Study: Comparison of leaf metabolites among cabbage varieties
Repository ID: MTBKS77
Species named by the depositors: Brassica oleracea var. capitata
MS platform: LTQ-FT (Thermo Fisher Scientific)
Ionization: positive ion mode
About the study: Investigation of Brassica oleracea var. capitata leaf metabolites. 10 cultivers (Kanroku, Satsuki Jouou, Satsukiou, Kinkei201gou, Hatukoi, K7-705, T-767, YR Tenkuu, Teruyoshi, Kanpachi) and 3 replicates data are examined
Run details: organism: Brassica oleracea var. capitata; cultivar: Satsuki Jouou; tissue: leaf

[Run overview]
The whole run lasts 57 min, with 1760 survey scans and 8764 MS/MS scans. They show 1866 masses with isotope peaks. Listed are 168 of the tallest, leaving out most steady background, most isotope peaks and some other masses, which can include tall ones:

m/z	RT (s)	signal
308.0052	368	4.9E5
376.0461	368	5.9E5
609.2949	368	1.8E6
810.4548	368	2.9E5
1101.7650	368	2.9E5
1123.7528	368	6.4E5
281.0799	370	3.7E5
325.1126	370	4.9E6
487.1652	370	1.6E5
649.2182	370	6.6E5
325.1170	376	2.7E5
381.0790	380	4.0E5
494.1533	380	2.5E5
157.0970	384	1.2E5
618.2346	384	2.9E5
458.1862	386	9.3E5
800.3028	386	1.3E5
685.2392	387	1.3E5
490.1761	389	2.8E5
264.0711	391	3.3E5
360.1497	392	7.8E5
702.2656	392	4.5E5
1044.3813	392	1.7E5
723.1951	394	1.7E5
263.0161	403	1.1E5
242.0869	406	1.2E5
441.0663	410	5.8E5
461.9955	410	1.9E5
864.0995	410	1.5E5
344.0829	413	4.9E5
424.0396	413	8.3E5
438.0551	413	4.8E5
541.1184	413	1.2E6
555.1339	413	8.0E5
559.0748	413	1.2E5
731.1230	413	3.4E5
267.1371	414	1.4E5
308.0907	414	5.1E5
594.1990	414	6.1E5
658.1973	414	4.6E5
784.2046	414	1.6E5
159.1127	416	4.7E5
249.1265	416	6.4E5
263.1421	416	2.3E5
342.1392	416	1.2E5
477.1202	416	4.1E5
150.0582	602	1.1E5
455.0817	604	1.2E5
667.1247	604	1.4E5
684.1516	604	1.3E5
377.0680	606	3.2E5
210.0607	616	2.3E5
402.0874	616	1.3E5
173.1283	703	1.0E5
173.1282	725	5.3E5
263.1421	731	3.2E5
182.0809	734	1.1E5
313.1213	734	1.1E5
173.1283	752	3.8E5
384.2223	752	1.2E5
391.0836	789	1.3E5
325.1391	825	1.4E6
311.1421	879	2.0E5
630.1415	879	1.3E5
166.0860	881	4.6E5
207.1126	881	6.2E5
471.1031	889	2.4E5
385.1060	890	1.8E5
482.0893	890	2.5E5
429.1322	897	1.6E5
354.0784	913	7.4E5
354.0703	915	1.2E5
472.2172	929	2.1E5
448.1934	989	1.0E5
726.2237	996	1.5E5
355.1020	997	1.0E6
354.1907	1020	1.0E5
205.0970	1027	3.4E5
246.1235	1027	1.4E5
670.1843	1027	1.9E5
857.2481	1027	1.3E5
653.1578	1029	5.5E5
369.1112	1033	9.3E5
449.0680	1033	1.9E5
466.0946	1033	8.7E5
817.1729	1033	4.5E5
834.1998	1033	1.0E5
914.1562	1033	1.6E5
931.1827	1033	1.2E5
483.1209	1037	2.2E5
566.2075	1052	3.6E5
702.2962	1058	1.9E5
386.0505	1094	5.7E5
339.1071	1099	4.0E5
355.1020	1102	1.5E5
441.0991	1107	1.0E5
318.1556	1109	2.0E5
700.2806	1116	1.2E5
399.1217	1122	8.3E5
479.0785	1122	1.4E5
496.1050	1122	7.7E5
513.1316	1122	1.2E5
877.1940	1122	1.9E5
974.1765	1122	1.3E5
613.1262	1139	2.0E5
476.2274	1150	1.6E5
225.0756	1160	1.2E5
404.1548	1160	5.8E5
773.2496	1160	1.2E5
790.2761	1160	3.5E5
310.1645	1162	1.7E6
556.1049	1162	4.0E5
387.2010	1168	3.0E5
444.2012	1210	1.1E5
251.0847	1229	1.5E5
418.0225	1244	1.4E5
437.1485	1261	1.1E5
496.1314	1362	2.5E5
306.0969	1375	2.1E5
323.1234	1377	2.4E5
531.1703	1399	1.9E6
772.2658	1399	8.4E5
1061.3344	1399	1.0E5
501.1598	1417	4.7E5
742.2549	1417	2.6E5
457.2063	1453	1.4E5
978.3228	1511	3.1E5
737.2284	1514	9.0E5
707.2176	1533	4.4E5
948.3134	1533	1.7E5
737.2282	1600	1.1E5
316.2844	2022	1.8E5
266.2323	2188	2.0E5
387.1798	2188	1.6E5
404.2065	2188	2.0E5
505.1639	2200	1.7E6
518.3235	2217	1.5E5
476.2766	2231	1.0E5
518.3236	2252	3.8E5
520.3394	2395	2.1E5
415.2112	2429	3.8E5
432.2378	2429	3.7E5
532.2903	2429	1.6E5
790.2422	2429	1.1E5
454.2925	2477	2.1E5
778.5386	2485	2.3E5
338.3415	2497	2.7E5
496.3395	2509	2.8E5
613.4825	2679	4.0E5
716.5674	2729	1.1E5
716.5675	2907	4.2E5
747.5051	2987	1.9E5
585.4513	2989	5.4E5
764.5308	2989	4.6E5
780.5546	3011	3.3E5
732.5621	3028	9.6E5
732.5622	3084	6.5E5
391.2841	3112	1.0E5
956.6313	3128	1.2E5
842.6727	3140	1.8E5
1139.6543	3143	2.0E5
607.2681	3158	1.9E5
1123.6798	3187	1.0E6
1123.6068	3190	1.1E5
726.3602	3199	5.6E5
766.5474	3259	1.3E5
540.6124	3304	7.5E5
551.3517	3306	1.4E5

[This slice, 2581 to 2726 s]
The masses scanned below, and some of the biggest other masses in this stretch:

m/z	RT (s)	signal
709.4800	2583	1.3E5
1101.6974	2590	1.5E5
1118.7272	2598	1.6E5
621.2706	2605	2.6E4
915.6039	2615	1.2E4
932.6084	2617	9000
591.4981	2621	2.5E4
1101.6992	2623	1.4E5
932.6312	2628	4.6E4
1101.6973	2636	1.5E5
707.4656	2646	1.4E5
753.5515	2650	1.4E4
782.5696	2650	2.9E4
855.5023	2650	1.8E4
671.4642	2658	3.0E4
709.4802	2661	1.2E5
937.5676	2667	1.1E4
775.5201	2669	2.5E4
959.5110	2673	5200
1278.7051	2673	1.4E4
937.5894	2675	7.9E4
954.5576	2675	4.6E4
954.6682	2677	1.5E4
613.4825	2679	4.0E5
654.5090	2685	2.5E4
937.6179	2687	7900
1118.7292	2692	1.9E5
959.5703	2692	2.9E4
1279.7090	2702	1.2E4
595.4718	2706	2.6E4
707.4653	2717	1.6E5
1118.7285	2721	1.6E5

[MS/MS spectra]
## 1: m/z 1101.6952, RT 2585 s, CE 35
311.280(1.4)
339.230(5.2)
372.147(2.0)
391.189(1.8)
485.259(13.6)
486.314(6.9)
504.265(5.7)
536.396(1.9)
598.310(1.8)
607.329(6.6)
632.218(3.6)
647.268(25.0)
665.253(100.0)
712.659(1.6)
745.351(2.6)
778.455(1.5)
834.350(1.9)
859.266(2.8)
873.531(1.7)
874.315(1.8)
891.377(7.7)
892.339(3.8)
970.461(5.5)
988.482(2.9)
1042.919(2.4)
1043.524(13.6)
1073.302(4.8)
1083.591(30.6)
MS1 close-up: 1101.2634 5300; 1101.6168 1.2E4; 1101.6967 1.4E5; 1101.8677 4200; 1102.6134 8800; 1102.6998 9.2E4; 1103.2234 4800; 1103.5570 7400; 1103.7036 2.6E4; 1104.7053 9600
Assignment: [M+H]+ of C60H92N8O11; a weak lead is Aureobasidin A, CCC(C)C1NC(=O)C2CCCN2C(=O)C(Cc2ccccc2)N(C)C(=O)C(Cc2ccccc2)NC(=O)C(C(C)C)N(C)C(=O)C(C(C)CC)OC(=O)C(C(C)(C)O)N(C)C(=O)C(CC(C)C)NC(=O)C(C(C)C)N(C)C1=O or something close to it. (p = 0.52). Likely class: Peptidomimetics. A better scan would help confirm this.
Peak assignments:
  665.253 C32H37N6O10+

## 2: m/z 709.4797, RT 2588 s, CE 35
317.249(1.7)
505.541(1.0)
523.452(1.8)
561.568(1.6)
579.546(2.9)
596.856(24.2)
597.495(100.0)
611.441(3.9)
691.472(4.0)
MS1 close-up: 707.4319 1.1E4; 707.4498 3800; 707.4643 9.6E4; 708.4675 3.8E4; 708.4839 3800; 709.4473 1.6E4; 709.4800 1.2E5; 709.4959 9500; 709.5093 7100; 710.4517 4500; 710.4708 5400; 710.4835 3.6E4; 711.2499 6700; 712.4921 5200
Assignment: Tentative composition C40H70O8P+.

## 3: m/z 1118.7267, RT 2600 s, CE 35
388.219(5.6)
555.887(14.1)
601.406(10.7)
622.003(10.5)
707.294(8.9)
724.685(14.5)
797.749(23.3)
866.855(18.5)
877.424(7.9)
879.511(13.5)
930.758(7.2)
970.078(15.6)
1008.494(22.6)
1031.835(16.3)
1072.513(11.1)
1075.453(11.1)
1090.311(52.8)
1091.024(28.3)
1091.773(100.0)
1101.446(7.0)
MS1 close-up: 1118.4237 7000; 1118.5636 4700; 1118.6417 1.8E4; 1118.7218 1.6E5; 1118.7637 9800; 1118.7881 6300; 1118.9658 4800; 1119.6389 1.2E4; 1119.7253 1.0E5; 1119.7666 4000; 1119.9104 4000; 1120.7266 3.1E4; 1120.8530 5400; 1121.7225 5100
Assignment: Tentative composition C60H96N9O11+. This ion alone may not settle the call. Some main peaks are unassigned, so the spectrum may be mixed.

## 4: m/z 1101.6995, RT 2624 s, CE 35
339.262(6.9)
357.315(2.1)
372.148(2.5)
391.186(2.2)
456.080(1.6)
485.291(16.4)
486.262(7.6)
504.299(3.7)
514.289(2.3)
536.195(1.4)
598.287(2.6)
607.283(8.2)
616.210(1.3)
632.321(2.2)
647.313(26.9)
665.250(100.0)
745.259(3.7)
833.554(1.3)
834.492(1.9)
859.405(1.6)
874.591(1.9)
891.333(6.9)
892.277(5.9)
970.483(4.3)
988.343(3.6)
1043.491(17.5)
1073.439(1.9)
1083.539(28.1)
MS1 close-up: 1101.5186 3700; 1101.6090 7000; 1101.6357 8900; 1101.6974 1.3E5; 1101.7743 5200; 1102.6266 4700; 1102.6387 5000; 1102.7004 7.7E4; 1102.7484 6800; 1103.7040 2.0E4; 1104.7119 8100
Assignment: [M+H]+ of C60H92N8O11; a weak lead is Aureobasidin A, CCC(C)C1NC(=O)C2CCCN2C(=O)C(Cc2ccccc2)N(C)C(=O)C(Cc2ccccc2)NC(=O)C(C(C)C)N(C)C(=O)C(C(C)CC)OC(=O)C(C(C)(C)O)N(C)C(=O)C(CC(C)C)NC(=O)C(C(C)C)N(C)C1=O or something close to it. A better scan would help confirm this. (p = 0.52).
Peak assignments:
  665.250 C33H37N4O11+

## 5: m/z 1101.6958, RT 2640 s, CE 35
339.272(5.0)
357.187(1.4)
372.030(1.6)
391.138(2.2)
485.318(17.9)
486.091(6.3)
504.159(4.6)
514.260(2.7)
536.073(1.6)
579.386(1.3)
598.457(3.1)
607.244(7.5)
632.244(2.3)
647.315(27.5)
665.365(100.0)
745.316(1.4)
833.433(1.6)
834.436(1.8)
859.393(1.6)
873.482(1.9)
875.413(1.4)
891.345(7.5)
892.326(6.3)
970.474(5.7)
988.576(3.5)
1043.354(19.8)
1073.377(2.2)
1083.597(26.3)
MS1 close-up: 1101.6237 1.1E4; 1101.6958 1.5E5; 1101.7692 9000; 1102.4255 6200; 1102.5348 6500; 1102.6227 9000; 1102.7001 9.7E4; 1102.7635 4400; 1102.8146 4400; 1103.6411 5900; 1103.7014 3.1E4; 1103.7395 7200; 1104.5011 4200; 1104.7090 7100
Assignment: [M+H]+ of C60H92N8O11; a weak lead is Aureobasidin A, CCC(C)C1NC(=O)C2CCCN2C(=O)C(Cc2ccccc2)N(C)C(=O)C(Cc2ccccc2)NC(=O)C(C(C)C)N(C)C(=O)C(C(C)CC)OC(=O)C(C(C)(C)O)N(C)C(=O)C(CC(C)C)NC(=O)C(C(C)C)N(C)C1=O or something close to it. (p = 0.56).
Peak assignments:
  339.272 C13H35N6O4+

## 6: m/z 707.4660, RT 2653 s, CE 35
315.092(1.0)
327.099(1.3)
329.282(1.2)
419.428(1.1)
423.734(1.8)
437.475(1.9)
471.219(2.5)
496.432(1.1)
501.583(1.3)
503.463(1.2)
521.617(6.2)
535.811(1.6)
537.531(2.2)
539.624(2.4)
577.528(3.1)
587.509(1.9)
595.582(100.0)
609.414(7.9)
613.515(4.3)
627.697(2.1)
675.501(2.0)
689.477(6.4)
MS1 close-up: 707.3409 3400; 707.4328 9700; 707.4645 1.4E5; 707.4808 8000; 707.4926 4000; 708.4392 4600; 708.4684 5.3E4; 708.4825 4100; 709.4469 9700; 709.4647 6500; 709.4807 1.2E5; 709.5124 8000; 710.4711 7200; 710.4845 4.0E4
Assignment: Tentative composition C38H69NaO8P+. This ion alone may not settle the call. Some main peaks are unassigned, so the spectrum may be mixed.

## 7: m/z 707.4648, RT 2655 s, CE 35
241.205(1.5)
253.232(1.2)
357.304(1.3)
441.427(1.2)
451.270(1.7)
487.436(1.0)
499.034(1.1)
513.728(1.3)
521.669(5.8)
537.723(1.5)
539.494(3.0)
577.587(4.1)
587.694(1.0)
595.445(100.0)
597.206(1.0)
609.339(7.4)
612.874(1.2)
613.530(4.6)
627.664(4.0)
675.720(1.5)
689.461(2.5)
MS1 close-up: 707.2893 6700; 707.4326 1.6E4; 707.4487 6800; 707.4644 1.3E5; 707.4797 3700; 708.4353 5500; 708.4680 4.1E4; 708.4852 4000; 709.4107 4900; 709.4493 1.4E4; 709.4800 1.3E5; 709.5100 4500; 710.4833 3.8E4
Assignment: A weak lead: PA 35:3, C38H69O8P, [M+Na]+. This ion alone may not settle the call. (p = 0.67)

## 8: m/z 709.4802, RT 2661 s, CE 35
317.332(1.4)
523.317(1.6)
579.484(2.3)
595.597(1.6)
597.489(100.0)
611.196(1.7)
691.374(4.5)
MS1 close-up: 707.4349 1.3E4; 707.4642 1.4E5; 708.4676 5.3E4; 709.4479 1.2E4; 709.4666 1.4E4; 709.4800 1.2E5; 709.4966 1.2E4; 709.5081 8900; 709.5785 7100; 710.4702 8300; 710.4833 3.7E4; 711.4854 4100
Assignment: Tentative composition C40H70O8P+. (p = 0.57).
Structure candidates for C40H69O8P [M+H]+, most likely first:
  CCC=CCC=CCC=CCCCCCCCCCC(=O)OC(COC(=O)CCCCCCCC=CCC=CCCC)COP(=O)(O)OC, p=0.16
  CCC=CCC=CCC=CCC=CCCCCCCCCC(=O)OC(COC(=O)CCCCCCCC=CCCCC)COP(=O)(O)OC, p=0.07
  CCC=CCC=CCC=CCC=CCCCCCCC(=O)OC(COC(=O)CCCCCCCC=CCCCCCC)COP(=O)(O)OC, p=0.07
  CCC=CCC=CCC=CCCCCCC(=O)OC(COC(=O)CCCCCCCCCC=CCC=CCCCCC)COP(=O)(O)OC, p=0.07
  CCC=CCC=CCC=CCCCCCCCC(=O)OC(COC(=O)CCCCCCCC=CCC=CCCCCC)COP(=O)(O)OC, p=0.05
  something else, p=0.58
Peak assignments:
  597.489 C39H65O4+

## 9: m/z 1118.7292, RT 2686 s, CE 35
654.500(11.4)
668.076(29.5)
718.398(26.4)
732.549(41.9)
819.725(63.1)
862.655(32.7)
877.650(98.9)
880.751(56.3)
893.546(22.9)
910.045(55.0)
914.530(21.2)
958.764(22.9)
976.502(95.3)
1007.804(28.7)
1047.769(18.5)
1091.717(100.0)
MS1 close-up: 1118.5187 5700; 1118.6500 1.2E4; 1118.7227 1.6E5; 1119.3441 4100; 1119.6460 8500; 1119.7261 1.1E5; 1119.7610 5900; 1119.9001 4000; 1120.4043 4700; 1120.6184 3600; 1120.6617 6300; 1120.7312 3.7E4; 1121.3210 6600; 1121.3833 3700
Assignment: Tentative composition C60H96N9O11+. This ion alone may not settle the call. (p = 0.60).
Peak assignments:
  1091.717 C59H95N8O11+

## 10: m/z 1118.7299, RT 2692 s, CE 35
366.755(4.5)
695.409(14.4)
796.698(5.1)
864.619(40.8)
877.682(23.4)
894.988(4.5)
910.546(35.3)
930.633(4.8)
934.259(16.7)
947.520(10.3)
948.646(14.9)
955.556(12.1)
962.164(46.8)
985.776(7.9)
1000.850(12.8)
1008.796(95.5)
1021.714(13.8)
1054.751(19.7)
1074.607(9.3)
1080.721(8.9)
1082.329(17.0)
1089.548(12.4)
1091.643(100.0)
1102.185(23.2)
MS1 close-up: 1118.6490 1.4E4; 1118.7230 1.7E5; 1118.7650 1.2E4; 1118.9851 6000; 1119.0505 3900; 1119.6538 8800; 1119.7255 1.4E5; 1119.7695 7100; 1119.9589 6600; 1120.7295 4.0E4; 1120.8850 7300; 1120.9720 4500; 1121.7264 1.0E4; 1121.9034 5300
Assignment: Tentative composition C60H96N9O11+. This ion alone may not settle the call. Some main peaks are unassigned, so the spectrum may be mixed.

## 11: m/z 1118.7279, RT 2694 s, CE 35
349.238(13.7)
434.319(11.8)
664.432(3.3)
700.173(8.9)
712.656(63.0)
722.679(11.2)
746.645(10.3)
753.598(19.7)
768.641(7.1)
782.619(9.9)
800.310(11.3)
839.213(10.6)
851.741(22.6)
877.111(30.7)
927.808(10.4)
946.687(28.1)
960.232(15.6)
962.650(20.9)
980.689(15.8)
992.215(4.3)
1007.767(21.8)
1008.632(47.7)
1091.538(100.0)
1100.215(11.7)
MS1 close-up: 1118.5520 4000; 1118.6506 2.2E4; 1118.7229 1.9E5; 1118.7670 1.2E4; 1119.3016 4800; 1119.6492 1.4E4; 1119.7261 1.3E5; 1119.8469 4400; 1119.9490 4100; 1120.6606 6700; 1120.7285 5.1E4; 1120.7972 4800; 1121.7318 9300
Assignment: Tentative composition C60H96N9O11+. This ion alone may not settle the call. (p = 0.65).
Peak assignments:
  1008.632 C54H86N7O11+

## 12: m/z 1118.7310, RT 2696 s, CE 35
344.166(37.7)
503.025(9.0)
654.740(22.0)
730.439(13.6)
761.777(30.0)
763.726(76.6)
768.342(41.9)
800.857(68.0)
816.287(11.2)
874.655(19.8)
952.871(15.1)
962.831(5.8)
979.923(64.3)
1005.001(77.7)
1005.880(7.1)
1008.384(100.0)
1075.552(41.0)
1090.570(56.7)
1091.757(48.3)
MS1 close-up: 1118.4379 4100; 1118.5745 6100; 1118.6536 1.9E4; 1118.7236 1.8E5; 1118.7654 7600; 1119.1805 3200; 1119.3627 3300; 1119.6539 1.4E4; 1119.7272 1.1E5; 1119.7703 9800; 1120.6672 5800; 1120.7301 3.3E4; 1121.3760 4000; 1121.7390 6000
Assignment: Tentative composition C60H96N9O11+. This ion alone may not settle the call. Some main peaks are unassigned, so the spectrum may be mixed.

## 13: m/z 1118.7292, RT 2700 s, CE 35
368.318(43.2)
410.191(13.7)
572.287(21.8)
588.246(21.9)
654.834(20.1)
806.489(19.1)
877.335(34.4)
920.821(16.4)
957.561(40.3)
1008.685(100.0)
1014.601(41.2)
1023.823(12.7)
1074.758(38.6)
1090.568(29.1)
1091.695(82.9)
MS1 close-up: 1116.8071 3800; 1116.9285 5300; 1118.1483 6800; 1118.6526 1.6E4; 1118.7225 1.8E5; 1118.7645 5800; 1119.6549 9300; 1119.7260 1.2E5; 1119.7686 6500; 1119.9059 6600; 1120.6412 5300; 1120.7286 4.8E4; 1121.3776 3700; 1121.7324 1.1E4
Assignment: Tentative composition C60H96N9O11+. This ion alone may not settle the call. (p = 0.64).
Peak assignments:
  368.318 C22H42NO3+

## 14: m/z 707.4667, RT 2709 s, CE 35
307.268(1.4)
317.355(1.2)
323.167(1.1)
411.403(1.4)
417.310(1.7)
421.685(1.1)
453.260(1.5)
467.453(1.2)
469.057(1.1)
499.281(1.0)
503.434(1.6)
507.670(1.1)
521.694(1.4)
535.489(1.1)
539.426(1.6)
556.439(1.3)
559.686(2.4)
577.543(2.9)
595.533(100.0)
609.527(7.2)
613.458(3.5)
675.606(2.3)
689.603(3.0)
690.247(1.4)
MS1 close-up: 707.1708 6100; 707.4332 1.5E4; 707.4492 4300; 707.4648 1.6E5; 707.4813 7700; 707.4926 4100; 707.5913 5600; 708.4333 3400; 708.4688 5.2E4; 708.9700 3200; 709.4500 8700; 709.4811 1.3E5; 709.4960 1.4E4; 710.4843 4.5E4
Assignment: Tentative composition C38H69NaO8P+. This ion alone may not settle the call. Some main peaks are unassigned, so the spectrum may be mixed.

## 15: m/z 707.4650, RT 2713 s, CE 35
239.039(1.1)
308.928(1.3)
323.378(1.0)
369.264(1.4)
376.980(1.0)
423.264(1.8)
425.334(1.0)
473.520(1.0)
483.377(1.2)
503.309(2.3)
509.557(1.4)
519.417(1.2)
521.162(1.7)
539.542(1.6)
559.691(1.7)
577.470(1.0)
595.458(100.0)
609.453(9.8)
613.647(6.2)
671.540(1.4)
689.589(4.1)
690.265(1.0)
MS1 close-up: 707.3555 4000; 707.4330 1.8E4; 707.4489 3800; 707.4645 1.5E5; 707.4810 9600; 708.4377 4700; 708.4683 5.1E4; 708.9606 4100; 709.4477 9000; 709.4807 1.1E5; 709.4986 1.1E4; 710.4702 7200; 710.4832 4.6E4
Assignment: Tentative composition C38H69NaO8P+. This ion alone may not settle the call.

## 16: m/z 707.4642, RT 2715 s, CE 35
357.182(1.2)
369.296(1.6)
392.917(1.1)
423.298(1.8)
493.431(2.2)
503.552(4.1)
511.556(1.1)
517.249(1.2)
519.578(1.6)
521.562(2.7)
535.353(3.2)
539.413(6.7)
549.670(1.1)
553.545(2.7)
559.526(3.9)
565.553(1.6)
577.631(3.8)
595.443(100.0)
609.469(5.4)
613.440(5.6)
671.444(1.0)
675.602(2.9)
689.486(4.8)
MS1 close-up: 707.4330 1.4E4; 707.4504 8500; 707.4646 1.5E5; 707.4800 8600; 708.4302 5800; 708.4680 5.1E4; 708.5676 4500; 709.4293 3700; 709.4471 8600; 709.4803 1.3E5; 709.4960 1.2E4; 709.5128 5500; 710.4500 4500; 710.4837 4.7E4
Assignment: A weak lead: PA 35:3, C38H69O8P, [M+Na]+. This ion alone may not settle the call. (p = 0.64).
Peak assignments:
  539.413 C35H55O4+

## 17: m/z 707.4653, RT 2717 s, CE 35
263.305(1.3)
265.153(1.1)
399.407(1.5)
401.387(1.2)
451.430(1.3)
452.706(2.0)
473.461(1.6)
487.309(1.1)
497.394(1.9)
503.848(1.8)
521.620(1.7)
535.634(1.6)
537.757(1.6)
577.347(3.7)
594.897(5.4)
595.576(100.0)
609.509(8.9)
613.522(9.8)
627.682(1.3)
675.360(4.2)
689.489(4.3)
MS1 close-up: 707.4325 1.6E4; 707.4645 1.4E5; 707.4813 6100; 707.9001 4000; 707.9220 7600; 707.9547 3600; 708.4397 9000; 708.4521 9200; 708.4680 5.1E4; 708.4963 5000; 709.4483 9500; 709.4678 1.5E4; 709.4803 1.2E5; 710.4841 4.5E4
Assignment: Tentative composition C38H69NaO8P+. This ion alone may not settle the call. Some main peaks are unassigned, so the spectrum may be mixed.

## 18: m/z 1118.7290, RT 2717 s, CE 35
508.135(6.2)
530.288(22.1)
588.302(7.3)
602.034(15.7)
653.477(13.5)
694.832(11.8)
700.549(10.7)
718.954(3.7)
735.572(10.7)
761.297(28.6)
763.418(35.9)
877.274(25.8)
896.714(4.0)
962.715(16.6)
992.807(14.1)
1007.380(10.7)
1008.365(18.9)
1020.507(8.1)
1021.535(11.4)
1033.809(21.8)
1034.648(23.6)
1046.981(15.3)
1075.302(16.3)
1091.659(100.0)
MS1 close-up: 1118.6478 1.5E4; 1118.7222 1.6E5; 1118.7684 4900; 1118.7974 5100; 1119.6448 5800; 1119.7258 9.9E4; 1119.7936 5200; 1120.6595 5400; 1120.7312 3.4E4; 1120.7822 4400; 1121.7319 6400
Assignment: Tentative composition C60H96N9O11+. This ion alone may not settle the call. Some main peaks are unassigned, so the spectrum may be mixed.

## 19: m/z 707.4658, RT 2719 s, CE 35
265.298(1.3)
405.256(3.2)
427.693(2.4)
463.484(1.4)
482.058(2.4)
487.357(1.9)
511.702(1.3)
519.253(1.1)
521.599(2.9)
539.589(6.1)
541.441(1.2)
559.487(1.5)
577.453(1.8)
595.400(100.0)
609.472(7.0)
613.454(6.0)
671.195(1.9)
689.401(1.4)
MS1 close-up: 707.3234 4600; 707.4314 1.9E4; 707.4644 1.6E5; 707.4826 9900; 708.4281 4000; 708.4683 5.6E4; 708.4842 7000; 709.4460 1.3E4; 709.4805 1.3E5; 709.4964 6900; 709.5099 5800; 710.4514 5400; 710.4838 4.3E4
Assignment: Tentative composition C38H69NaO8P+. This ion alone may not settle the call.

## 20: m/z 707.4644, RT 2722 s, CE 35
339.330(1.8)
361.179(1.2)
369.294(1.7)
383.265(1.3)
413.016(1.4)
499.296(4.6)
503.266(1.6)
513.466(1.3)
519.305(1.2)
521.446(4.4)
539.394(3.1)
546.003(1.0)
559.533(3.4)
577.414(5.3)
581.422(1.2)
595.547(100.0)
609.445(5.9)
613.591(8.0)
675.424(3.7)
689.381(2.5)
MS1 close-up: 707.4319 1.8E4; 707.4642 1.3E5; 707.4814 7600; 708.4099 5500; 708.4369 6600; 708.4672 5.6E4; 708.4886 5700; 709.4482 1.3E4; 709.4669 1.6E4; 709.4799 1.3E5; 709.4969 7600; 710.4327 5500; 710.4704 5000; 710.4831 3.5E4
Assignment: Tentative composition C38H69NaO8P+. This ion alone may not settle the call. Some main peaks are unassigned, so the spectrum may be mixed.

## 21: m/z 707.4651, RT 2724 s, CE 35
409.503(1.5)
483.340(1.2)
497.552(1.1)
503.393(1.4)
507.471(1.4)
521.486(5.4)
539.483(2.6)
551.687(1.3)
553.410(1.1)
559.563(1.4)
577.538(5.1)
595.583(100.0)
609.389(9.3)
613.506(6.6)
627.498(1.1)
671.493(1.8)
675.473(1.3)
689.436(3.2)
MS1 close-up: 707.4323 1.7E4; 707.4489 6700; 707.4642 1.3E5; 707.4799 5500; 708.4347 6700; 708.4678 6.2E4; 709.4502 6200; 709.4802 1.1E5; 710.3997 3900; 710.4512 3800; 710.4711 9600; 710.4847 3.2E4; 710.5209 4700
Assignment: Tentative composition C38H69NaO8P+. This ion alone may not settle the call. Some main peaks are unassigned, so the spectrum may be mixed.

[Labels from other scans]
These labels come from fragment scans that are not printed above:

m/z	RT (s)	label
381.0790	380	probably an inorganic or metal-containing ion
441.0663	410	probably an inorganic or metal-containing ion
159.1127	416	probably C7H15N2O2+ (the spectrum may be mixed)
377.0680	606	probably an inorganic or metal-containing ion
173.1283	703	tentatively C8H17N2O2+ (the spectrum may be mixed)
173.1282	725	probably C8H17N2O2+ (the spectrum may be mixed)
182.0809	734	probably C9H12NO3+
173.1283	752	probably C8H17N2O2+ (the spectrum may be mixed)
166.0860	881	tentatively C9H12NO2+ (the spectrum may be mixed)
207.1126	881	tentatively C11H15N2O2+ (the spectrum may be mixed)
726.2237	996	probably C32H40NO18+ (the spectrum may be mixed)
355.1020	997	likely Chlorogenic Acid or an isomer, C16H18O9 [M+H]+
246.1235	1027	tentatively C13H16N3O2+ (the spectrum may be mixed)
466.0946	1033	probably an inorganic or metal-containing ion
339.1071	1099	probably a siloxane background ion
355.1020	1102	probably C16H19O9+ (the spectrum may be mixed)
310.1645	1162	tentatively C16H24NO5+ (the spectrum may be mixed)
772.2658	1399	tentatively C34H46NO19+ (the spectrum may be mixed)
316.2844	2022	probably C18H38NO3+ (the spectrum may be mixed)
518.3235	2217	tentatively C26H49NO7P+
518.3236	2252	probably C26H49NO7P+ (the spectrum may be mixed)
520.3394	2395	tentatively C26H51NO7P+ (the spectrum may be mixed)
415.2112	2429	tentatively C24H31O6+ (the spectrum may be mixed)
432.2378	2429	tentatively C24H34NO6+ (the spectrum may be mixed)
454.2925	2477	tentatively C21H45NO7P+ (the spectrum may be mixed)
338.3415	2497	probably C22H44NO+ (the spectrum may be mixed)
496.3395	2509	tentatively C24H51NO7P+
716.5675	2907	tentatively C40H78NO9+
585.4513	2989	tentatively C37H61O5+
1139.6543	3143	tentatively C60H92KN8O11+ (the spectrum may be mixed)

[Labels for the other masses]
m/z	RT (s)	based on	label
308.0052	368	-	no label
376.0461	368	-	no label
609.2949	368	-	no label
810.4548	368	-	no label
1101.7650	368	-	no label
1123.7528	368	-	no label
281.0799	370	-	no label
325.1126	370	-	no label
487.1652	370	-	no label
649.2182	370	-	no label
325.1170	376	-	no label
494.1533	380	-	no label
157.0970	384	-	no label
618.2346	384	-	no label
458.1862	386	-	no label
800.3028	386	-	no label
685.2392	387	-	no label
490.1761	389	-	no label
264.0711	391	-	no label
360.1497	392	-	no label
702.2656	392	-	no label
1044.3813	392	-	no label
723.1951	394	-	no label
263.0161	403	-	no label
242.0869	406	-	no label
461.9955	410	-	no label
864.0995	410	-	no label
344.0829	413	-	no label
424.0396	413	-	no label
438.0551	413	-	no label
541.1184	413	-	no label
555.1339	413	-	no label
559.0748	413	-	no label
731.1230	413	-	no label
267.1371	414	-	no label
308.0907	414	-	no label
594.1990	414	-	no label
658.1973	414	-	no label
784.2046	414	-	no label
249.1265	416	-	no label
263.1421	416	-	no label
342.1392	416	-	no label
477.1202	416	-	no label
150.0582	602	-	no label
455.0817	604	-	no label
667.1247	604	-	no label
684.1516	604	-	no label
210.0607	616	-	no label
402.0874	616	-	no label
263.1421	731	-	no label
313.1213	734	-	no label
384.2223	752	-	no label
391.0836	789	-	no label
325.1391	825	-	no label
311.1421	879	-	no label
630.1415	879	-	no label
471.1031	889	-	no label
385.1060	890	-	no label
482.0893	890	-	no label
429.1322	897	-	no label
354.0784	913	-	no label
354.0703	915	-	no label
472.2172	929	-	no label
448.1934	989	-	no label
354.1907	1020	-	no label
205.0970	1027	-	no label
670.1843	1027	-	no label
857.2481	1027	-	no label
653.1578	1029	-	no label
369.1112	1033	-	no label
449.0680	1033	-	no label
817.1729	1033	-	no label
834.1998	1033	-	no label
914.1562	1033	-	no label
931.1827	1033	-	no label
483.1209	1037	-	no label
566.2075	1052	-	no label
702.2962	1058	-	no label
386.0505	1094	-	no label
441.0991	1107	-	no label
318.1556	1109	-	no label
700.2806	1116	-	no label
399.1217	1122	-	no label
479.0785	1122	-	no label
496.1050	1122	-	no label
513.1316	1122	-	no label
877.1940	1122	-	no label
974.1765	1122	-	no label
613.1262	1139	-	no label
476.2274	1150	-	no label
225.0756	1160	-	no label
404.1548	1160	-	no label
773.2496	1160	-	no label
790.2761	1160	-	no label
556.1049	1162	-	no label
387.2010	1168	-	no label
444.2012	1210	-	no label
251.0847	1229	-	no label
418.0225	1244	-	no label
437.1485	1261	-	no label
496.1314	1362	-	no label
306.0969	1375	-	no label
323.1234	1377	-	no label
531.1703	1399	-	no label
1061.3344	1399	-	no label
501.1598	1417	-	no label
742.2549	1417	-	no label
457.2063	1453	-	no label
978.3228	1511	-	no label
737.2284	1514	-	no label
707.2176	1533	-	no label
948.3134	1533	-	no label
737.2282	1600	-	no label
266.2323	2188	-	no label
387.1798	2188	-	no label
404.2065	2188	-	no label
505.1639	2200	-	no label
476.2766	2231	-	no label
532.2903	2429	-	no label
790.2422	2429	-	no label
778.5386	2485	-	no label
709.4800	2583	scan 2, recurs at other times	tentatively C40H70O8P+ (perhaps background, or a peak's tail)
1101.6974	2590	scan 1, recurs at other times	tentatively Aureobasidin A or an isomer, C60H92N8O11 [M+H]+ (perhaps background, or a peak's tail)
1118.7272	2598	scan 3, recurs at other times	tentatively C60H96N9O11+ (the spectrum may be mixed) (perhaps background, or a peak's tail)
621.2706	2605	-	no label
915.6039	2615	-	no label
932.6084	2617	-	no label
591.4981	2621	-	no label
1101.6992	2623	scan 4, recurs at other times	tentatively Aureobasidin A or an isomer, C60H92N8O11 [M+H]+ (perhaps background, or a peak's tail)
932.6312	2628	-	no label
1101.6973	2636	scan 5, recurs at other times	tentatively Aureobasidin A or an isomer, C60H92N8O11 [M+H]+ (perhaps background, or a peak's tail)
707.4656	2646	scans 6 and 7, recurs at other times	tentatively PA 35:3, C38H69O8P [M+Na]+ (perhaps background, or a peak's tail)
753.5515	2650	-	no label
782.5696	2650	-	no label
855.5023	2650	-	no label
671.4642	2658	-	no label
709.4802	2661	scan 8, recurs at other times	tentatively C40H70O8P+ (perhaps background, or a peak's tail)
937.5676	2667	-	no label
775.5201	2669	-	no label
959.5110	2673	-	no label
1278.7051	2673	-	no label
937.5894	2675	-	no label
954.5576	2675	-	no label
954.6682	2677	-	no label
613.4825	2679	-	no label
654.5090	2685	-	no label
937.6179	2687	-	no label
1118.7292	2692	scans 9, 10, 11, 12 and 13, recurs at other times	tentatively C60H96N9O11+ (perhaps background, or a peak's tail)
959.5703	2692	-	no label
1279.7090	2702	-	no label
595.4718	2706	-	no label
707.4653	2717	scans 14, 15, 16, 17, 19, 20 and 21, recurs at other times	tentatively PA 35:3, C38H69O8P [M+Na]+ (perhaps background, or a peak's tail)
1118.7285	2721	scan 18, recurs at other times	tentatively C60H96N9O11+ (the spectrum may be mixed) (perhaps background, or a peak's tail)
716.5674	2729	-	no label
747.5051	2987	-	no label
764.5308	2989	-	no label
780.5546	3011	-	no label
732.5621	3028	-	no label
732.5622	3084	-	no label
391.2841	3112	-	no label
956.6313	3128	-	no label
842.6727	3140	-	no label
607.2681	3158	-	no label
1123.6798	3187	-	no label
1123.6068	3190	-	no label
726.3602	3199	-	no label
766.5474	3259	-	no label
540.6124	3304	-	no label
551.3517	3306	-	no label